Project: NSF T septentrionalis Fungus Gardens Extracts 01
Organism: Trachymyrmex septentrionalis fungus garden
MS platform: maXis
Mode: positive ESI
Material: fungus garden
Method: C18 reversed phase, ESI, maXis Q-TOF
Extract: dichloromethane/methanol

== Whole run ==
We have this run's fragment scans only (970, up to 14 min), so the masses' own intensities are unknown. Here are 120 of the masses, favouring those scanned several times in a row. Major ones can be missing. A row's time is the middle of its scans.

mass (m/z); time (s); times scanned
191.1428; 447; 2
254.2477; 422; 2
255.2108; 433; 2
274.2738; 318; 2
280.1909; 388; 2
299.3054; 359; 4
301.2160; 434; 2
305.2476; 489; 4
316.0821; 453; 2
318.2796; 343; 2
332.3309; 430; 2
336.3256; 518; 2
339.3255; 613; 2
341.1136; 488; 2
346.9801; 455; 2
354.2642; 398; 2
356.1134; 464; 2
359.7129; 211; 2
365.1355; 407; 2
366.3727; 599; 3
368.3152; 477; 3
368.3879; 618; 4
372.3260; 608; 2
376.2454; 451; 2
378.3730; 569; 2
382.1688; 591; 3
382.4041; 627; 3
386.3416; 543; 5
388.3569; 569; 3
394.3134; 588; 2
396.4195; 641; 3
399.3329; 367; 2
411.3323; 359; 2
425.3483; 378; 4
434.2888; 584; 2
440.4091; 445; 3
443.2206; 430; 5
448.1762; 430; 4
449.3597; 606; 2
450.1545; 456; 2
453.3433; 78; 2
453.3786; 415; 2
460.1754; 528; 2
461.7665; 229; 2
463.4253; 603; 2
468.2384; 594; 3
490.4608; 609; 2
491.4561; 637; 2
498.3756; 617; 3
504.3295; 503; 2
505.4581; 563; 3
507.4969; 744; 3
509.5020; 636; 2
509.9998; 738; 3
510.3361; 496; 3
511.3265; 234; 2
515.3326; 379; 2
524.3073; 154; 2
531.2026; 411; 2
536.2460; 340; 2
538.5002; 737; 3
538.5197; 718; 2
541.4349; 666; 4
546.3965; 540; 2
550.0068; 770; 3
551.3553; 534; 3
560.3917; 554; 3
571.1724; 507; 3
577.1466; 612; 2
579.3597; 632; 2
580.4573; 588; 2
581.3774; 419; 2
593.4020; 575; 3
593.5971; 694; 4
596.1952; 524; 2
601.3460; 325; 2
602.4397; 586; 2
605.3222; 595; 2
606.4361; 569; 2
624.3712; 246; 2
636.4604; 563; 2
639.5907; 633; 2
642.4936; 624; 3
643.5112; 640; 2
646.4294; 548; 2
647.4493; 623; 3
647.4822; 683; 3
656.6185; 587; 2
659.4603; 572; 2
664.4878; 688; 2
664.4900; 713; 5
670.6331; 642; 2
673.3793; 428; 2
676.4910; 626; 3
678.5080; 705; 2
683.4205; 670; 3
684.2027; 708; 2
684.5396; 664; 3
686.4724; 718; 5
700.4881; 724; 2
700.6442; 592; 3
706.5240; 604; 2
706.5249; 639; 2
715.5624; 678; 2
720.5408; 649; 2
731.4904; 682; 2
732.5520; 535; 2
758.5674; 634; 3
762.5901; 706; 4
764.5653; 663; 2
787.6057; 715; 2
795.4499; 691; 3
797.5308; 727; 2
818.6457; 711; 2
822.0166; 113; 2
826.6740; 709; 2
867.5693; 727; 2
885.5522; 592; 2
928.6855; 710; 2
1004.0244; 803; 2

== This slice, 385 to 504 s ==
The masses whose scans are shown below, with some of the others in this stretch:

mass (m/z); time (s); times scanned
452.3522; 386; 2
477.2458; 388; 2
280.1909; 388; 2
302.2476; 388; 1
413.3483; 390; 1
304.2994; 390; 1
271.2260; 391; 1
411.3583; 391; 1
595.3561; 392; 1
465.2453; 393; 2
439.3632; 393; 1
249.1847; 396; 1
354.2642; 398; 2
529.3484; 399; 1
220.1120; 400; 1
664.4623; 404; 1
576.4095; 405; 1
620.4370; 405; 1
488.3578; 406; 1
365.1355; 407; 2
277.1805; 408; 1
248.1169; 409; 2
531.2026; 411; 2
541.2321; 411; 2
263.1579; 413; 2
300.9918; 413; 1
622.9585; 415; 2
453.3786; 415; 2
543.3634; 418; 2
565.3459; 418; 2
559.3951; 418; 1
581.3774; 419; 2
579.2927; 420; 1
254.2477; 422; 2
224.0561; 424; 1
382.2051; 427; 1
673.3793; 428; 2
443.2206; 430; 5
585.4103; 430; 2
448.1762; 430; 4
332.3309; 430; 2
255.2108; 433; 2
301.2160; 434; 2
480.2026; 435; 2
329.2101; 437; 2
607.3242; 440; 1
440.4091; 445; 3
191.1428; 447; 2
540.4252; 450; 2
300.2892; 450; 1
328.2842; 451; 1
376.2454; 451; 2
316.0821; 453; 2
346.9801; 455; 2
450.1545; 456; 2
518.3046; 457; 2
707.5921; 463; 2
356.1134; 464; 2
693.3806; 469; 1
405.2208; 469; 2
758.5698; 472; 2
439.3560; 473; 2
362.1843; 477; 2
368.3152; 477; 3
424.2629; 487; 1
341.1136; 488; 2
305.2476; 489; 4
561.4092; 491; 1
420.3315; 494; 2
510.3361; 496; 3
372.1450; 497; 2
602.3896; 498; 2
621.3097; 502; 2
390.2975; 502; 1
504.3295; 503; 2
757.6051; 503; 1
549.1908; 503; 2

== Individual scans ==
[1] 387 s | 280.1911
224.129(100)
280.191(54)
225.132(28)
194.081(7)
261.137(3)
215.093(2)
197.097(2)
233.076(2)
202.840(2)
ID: C16H26NO3+; most likely C16H25NO3 as [M+H]+. No structure assigned. This scan alone may not settle the call. Confidence 0.71.
Peak assignments:
- 280.191 precursor
- 224.129 C12H18NO3+ loss of C4H8
- 194.081 C10H12NO3+ loss of C6H14

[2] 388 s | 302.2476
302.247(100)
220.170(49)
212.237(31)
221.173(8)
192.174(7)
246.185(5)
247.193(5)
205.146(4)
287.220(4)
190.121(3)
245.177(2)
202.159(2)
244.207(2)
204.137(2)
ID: C20H32NO+; most likely C20H31NO as [M+H]+. No structure assigned. Confidence 0.77.
Peak assignments:
- 302.247 precursor
- 246.185 C16H24NO+ loss of C4H8
- 220.170 C14H22NO+ loss of C6H10
- 202.159 C14H20N+
- 192.174 C13H22N+

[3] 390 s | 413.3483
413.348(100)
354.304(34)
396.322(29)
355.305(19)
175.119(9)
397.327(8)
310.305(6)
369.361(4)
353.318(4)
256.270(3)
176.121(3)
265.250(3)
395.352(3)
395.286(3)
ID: Ion formula C22H45N4O3+; adduct and structure open. This scan alone may not settle the call.

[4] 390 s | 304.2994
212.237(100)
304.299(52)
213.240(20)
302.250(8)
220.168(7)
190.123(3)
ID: Ion formula C21H38N+; adduct and structure open. Confidence 0.98. Likely class: Benzene and substituted derivatives. This scan alone may not settle the call.
Peak assignments:
- 304.299 precursor
- 212.237 C14H30N+ loss of C7H8

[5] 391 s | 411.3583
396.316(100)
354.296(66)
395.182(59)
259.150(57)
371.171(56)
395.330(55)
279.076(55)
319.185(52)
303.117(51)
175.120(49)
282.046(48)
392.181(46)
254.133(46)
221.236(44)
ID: Tentative composition C24H47N2O3+. This scan alone may not settle the call. Some main peaks are unassigned, so the spectrum may be mixed.

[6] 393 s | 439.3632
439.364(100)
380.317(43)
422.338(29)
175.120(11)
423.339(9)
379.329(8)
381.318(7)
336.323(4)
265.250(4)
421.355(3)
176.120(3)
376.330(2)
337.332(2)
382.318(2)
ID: Tentatively the lipid FA 18:1 amide of arginine (C24H46N4O3, [M+H]+). Confidence 0.63.
Peak assignments:
- 439.364 precursor
- 422.338 C24H44N3O3+ loss of NH3
- 421.355 C24H45N4O2+ loss of H2O
- 380.317 C23H42NO3+ loss of CH5N3
- 337.332 C20H41N4+

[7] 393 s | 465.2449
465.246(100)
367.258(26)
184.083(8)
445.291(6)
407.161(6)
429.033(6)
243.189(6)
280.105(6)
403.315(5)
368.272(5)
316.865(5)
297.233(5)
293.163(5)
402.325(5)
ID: Unassigned.

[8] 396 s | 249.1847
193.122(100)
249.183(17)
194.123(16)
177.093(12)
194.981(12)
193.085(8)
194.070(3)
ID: Tentative composition C16H25O2+. Confidence 0.69.
Peak assignments:
- 249.183 precursor
- 193.122 C12H17O2+ loss of C4H8

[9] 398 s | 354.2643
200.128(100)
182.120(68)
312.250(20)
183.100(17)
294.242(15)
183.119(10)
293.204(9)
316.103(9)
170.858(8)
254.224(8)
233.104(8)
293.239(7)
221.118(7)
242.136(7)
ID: Tentative composition C20H36NO4+. This scan alone may not settle the call. Confidence 0.87.
Peak assignments:
- 294.242 C18H32NO2+ loss of C2H4O2
- 200.128 C10H18NO3+

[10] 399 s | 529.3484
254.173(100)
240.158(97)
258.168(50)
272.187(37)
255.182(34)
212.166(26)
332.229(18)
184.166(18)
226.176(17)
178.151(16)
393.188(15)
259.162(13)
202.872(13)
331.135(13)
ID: Tentative composition C27H49N2O8+. This scan alone may not settle the call.

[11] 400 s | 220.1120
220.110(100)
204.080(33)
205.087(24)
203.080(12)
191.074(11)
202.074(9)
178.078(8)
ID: Reads as calcium adduct ion (CaC10H21ONa+). Confidence 0.58.

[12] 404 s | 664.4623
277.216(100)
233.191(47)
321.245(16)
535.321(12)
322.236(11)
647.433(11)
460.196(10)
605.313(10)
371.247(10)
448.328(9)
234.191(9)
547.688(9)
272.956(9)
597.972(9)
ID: Tentative composition C34H66NO11+. Confidence 0.85. Likely class: Phenol ethers.
Structure candidates for C34H62O11 [M+NH4]+, most likely first:
- Oxtoxynol-10, CC(C)(C)CC(C)(C)c1ccc(OCCOCCOCCOCCOCCOCCOCCOCCOCCOCCO)cc1 0.13
- CCCCCCCCc1ccc(OCCOCCOCCOCCOCCOCCOCCOCCOCCOCCO)cc1 0.05
- something else 0.82
Peak assignments:
- 647.433 C34H63O11+ loss of NH3
- 448.328 C23H46NO7+
- 322.236 C19H32NO3+
- 321.245 C23H31N+•
- 277.216 C18H29O2+

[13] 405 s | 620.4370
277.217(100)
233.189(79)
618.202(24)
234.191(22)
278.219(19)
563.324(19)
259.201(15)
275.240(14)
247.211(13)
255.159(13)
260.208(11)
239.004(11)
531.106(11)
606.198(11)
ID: Tentative composition C32H62NO10+. Confidence 0.57.
Structure candidates for C32H58O10 [M+NH4]+, most likely first:
- CCCCCCCCc1ccc(OCCOCCOCCOCCOCCOCCOCCOCCOCCO)cc1 0.09
- Igepal CA, CC(C)(C)CC(C)(C)c1ccc(OCCOCCOCCOCCOCCOCCOCCOCCOCCO)cc1 0.05
- CC(C)CCCCCc1ccc(OCCOCCOCCOCCOCCOCCOCCOCCOCCO)cc1 0.04
- something else 0.82
Peak assignments:
- 277.217 C18H29O2+
- 255.159 C14H23O4+
- 239.004 C6H7O10+
- 233.189 C16H25O+

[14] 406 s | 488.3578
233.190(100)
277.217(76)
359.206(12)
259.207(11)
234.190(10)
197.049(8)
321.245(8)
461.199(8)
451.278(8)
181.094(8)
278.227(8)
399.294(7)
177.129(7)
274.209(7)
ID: Ion formula C26H50NO7+; adduct and structure open. Confidence 0.93.
Peak assignments:
- 359.206 C18H31O7+
- 233.190 C16H25O+

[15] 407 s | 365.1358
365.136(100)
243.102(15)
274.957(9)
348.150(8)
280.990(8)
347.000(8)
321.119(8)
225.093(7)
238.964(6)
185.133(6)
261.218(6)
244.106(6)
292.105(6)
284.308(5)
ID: Tentative composition C20H22NaO5+.

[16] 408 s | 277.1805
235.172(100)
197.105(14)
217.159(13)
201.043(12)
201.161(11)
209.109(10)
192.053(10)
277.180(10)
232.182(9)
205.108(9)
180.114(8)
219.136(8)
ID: Tentative composition C17H25O3+. This scan alone may not settle the call. Some main peaks are unassigned, so the spectrum may be mixed.

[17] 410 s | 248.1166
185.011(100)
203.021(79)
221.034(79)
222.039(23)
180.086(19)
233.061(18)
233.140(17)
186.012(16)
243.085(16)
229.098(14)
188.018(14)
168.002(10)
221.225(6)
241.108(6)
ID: Reads as metal adduct ion. Confidence 0.53.

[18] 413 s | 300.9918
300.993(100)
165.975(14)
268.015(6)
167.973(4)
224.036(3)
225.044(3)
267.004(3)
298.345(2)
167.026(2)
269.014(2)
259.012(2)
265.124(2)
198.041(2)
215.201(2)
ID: Tentative composition C14H9N2S3+.

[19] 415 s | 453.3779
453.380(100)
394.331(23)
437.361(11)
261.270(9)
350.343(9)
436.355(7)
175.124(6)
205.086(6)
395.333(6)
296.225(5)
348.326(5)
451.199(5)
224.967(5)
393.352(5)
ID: Tentative composition C25H49N4O3+. This scan alone may not settle the call.

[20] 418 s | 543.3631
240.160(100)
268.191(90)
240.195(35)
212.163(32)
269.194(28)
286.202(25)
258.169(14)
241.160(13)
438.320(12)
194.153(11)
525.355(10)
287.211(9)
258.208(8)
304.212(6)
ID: [M+H]+ of C28H50N2O8; a weak lead is Serratamolide C, CCCCCCCCCC1CC(=O)NC(CO)C(=O)OC(CCCCCCC)CC(=O)NC(CO)C(=O)O1 or something close to it. Confidence 0.51.
Structure candidates for C28H50N2O8 [M+H]+, most likely first:
- Serratamolide C, CCCCCCCCCC1CC(=O)NC(CO)C(=O)OC(CCCCCCC)CC(=O)NC(CO)C(=O)O1 0.28
- something else 0.72
Peak assignments:
- 525.355 C28H49N2O7+ loss of H2O
- 438.320 C25H44NO5+
- 304.212 C15H30NO5+
- 287.211 C18H27N2O+
- 286.202 C15H28NO4+
- 268.191 C15H26NO3+
- 258.169 C13H24NO4+
- 240.195 C14H26NO2+
- 240.160 C13H22NO3+
- 212.163 C12H22NO2+
- 194.153 C12H20NO+

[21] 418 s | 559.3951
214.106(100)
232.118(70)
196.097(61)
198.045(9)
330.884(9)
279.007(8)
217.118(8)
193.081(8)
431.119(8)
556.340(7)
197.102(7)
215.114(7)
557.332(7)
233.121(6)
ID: C29H55N2O8+; most likely C29H54N2O8 as [M+H]+. No structure assigned. This scan alone may not settle the call. Confidence 0.76.
Peak assignments:
- 232.118 C10H18NO5+
- 217.118 C9H17N2O4+
- 196.097 C10H14NO3+
- 193.081 C6H13N2O5+

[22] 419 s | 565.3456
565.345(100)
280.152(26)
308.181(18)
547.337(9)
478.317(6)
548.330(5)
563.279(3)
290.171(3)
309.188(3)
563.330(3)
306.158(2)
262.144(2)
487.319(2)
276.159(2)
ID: Comes out with scan 20, and the two masses fit one molecule, C28H50N2O8, as [M+H]+ there and [M+Na]+ here. So this ion is probably C28H50N2NaO8+.
Structure candidates for C28H50N2O8 [M+Na]+, most likely first:
- Serratamolide C, CCCCCCCCCC1CC(=O)NC(CO)C(=O)OC(CCCCCCC)CC(=O)NC(CO)C(=O)O1 0.27
- something else 0.73
Peak assignments:
- 565.345 precursor
- 547.337 C28H48N2NaO7+ loss of H2O
- 478.317 C27H44NO6+
- 280.152 C13H23NNaO4+
- 276.159 C16H22NO3+
- 262.144 C15H20NO3+

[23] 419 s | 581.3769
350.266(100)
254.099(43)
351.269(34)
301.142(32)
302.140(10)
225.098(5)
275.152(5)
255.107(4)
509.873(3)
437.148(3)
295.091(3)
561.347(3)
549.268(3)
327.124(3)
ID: Appears at about the same time as scan 21, and the two masses fit one molecule, C29H54N2O8, as [M+H]+ there and [M+Na]+ here. The ion is then C29H54N2NaO8+.
Structure candidates for C29H54N2O8 [M+Na]+, most likely first:
- CCCCCCCCCCCCCC(=O)NC(C(=O)OC1OC(CO)C(O)C(O)C1NC(=O)CCC)C(C)C 0.26
- something else 0.74
Peak assignments:
- 350.266 C19H37NNaO3+
- 254.099 C10H17NNaO5+

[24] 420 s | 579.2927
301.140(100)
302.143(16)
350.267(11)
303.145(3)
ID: Ion formula C32H44NaO8+; adduct and structure open. Confidence 0.91.
Peak assignments:
- 301.140 C16H22NaO4+

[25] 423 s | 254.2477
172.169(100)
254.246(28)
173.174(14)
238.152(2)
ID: C16H32NO+; most likely C16H31NO as [M+H]+. No structure assigned. Confidence 0.72.
Structure candidates for C16H31NO [M+H]+, most likely first:
- N-cyclohexyldecanamide, CCCCCCCCCC(=O)NC1CCCCC1 0.09
- N-(3-methylcyclopentyl)decanamide, CCCCCCCCCC(=O)NC1CCC(C)C1 0.04
- something else 0.87
Peak assignments:
- 254.246 precursor
- 172.169 C10H22NO+ loss of C6H10

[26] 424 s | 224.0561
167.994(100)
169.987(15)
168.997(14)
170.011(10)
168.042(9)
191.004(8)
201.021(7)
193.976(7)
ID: C11H14NS2+; most likely C11H13NS2 as [M+H]+. No structure assigned. Confidence 0.89. Likely class: Benzothiazoles. This scan alone may not settle the call.
Structure candidates for C11H13NS2 [M+H]+, most likely first:
- 2-tert-butylsulfanyl-1,3-benzothiazole, CC(C)(C)Sc1nc2ccccc2s1 0.17
- Butylcaptax, CCCCSc1nc2ccccc2s1 0.05
- 2-butan-2-ylsulfanyl-1,3-benzothiazole, CCC(C)Sc1nc2ccccc2s1 0.03
- something else 0.75
Peak assignments:
- 167.994 C7H6NS2+ loss of C4H8

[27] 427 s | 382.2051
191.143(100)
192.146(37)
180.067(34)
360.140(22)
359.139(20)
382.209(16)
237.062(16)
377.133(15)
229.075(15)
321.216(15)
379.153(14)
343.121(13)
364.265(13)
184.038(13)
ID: Tentative composition C20H32NO4S+. This scan alone may not settle the call. Some main peaks are unassigned, so the spectrum may be mixed.

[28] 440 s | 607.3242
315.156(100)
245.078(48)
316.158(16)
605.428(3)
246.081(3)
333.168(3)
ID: Ion formula C34H48NaO8+; adduct and structure open. Confidence 0.97. Likely class: Benzene and substituted derivatives.
Peak assignments:
- 315.156 C17H24NaO4+
- 245.078 C12H14NaO4+

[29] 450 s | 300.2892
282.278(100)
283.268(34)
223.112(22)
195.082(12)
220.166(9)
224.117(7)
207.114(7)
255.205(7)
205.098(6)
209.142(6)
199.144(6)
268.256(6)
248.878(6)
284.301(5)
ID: Ion formula C18H38NO2+; adduct and structure open. Confidence 0.99.
Peak assignments:
- 282.278 C18H36NO+ loss of H2O

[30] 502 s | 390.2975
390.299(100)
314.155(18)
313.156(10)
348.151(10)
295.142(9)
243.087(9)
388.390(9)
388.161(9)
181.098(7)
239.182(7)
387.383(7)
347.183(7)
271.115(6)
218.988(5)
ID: Tentative composition C22H41NNaO3+. Another ion of the same compound would help confirm this.

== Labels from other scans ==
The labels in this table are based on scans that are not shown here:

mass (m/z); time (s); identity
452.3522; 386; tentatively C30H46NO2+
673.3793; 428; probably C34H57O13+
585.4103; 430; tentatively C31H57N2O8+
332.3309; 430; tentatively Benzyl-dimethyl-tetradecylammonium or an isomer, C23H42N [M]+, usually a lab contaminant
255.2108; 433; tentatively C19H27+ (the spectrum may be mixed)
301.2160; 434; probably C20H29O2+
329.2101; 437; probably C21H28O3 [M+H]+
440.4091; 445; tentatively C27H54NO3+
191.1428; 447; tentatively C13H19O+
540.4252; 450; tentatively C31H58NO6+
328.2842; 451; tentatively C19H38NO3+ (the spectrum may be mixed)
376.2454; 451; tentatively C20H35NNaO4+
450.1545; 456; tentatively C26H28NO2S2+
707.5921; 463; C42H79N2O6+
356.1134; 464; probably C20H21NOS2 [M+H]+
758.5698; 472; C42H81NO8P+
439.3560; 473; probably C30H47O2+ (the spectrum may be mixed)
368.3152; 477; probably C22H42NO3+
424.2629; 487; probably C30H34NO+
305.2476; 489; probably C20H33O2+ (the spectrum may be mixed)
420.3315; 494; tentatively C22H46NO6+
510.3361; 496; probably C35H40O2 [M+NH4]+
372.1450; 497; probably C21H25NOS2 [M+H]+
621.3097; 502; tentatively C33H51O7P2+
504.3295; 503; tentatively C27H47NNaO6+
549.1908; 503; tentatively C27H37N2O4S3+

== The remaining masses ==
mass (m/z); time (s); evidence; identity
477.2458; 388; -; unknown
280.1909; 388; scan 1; probably C16H25NO3 [M+H]+
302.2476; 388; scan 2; probably C20H31NO [M+H]+
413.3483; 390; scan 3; probably C22H45N4O3+
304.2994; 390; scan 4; probably C21H38N+
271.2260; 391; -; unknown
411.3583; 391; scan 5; tentatively C24H47N2O3+ (the spectrum may be mixed)
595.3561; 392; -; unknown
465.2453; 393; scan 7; unknown
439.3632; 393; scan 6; tentatively FA 18:1 amide of arginine, C24H46N4O3 [M+H]+
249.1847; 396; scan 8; tentatively C16H25O2+
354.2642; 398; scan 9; tentatively C20H36NO4+
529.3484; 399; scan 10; tentatively C27H49N2O8+
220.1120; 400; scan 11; probably a calcium adduct ion
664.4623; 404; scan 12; tentatively C34H66NO11+
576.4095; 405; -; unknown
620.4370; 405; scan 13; tentatively C32H62NO10+
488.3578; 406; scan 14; C26H50NO7+
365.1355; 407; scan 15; tentatively C20H22NaO5+
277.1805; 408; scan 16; tentatively C17H25O3+ (the spectrum may be mixed)
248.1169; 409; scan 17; probably a metal adduct ion
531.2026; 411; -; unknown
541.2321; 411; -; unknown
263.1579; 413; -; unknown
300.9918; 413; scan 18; tentatively C14H9N2S3+
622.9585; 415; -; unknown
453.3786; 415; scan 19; tentatively C25H49N4O3+
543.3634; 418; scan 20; tentatively Serratamolide C or an isomer, C28H50N2O8 [M+H]+
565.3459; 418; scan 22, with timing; probably [M+Na]+ of the molecule that gives 543.3634 (tentatively Serratamolide C or an isomer)
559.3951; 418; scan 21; probably C29H54N2O8 [M+H]+
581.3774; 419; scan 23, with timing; probably [M+Na]+ of the molecule that gives 559.3951 (C29H54N2O8)
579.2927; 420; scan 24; C32H44NaO8+
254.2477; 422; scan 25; probably C16H31NO [M+H]+
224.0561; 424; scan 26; probably C11H13NS2 [M+H]+
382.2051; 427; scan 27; tentatively C20H32NO4S+ (the spectrum may be mixed)
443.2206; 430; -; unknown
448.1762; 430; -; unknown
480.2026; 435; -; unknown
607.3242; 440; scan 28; C34H48NaO8+
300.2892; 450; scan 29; C18H38NO2+
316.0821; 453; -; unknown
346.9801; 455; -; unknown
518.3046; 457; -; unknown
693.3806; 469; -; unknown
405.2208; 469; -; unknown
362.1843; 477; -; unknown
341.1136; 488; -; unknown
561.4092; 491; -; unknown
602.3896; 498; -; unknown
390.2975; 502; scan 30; tentatively C22H41NNaO3+
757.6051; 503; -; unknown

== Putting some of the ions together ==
- At 418 s, 2 masses probably come from one molecule, tentatively Serratamolide C or an isomer (C28H50N2O8): 543.3634 [M+H]+ and 565.3459 [M+Na]+.
- At 418 s, 2 masses probably come from one molecule, C29H54N2O8: 559.3951 [M+H]+ and 581.3774 [M+Na]+.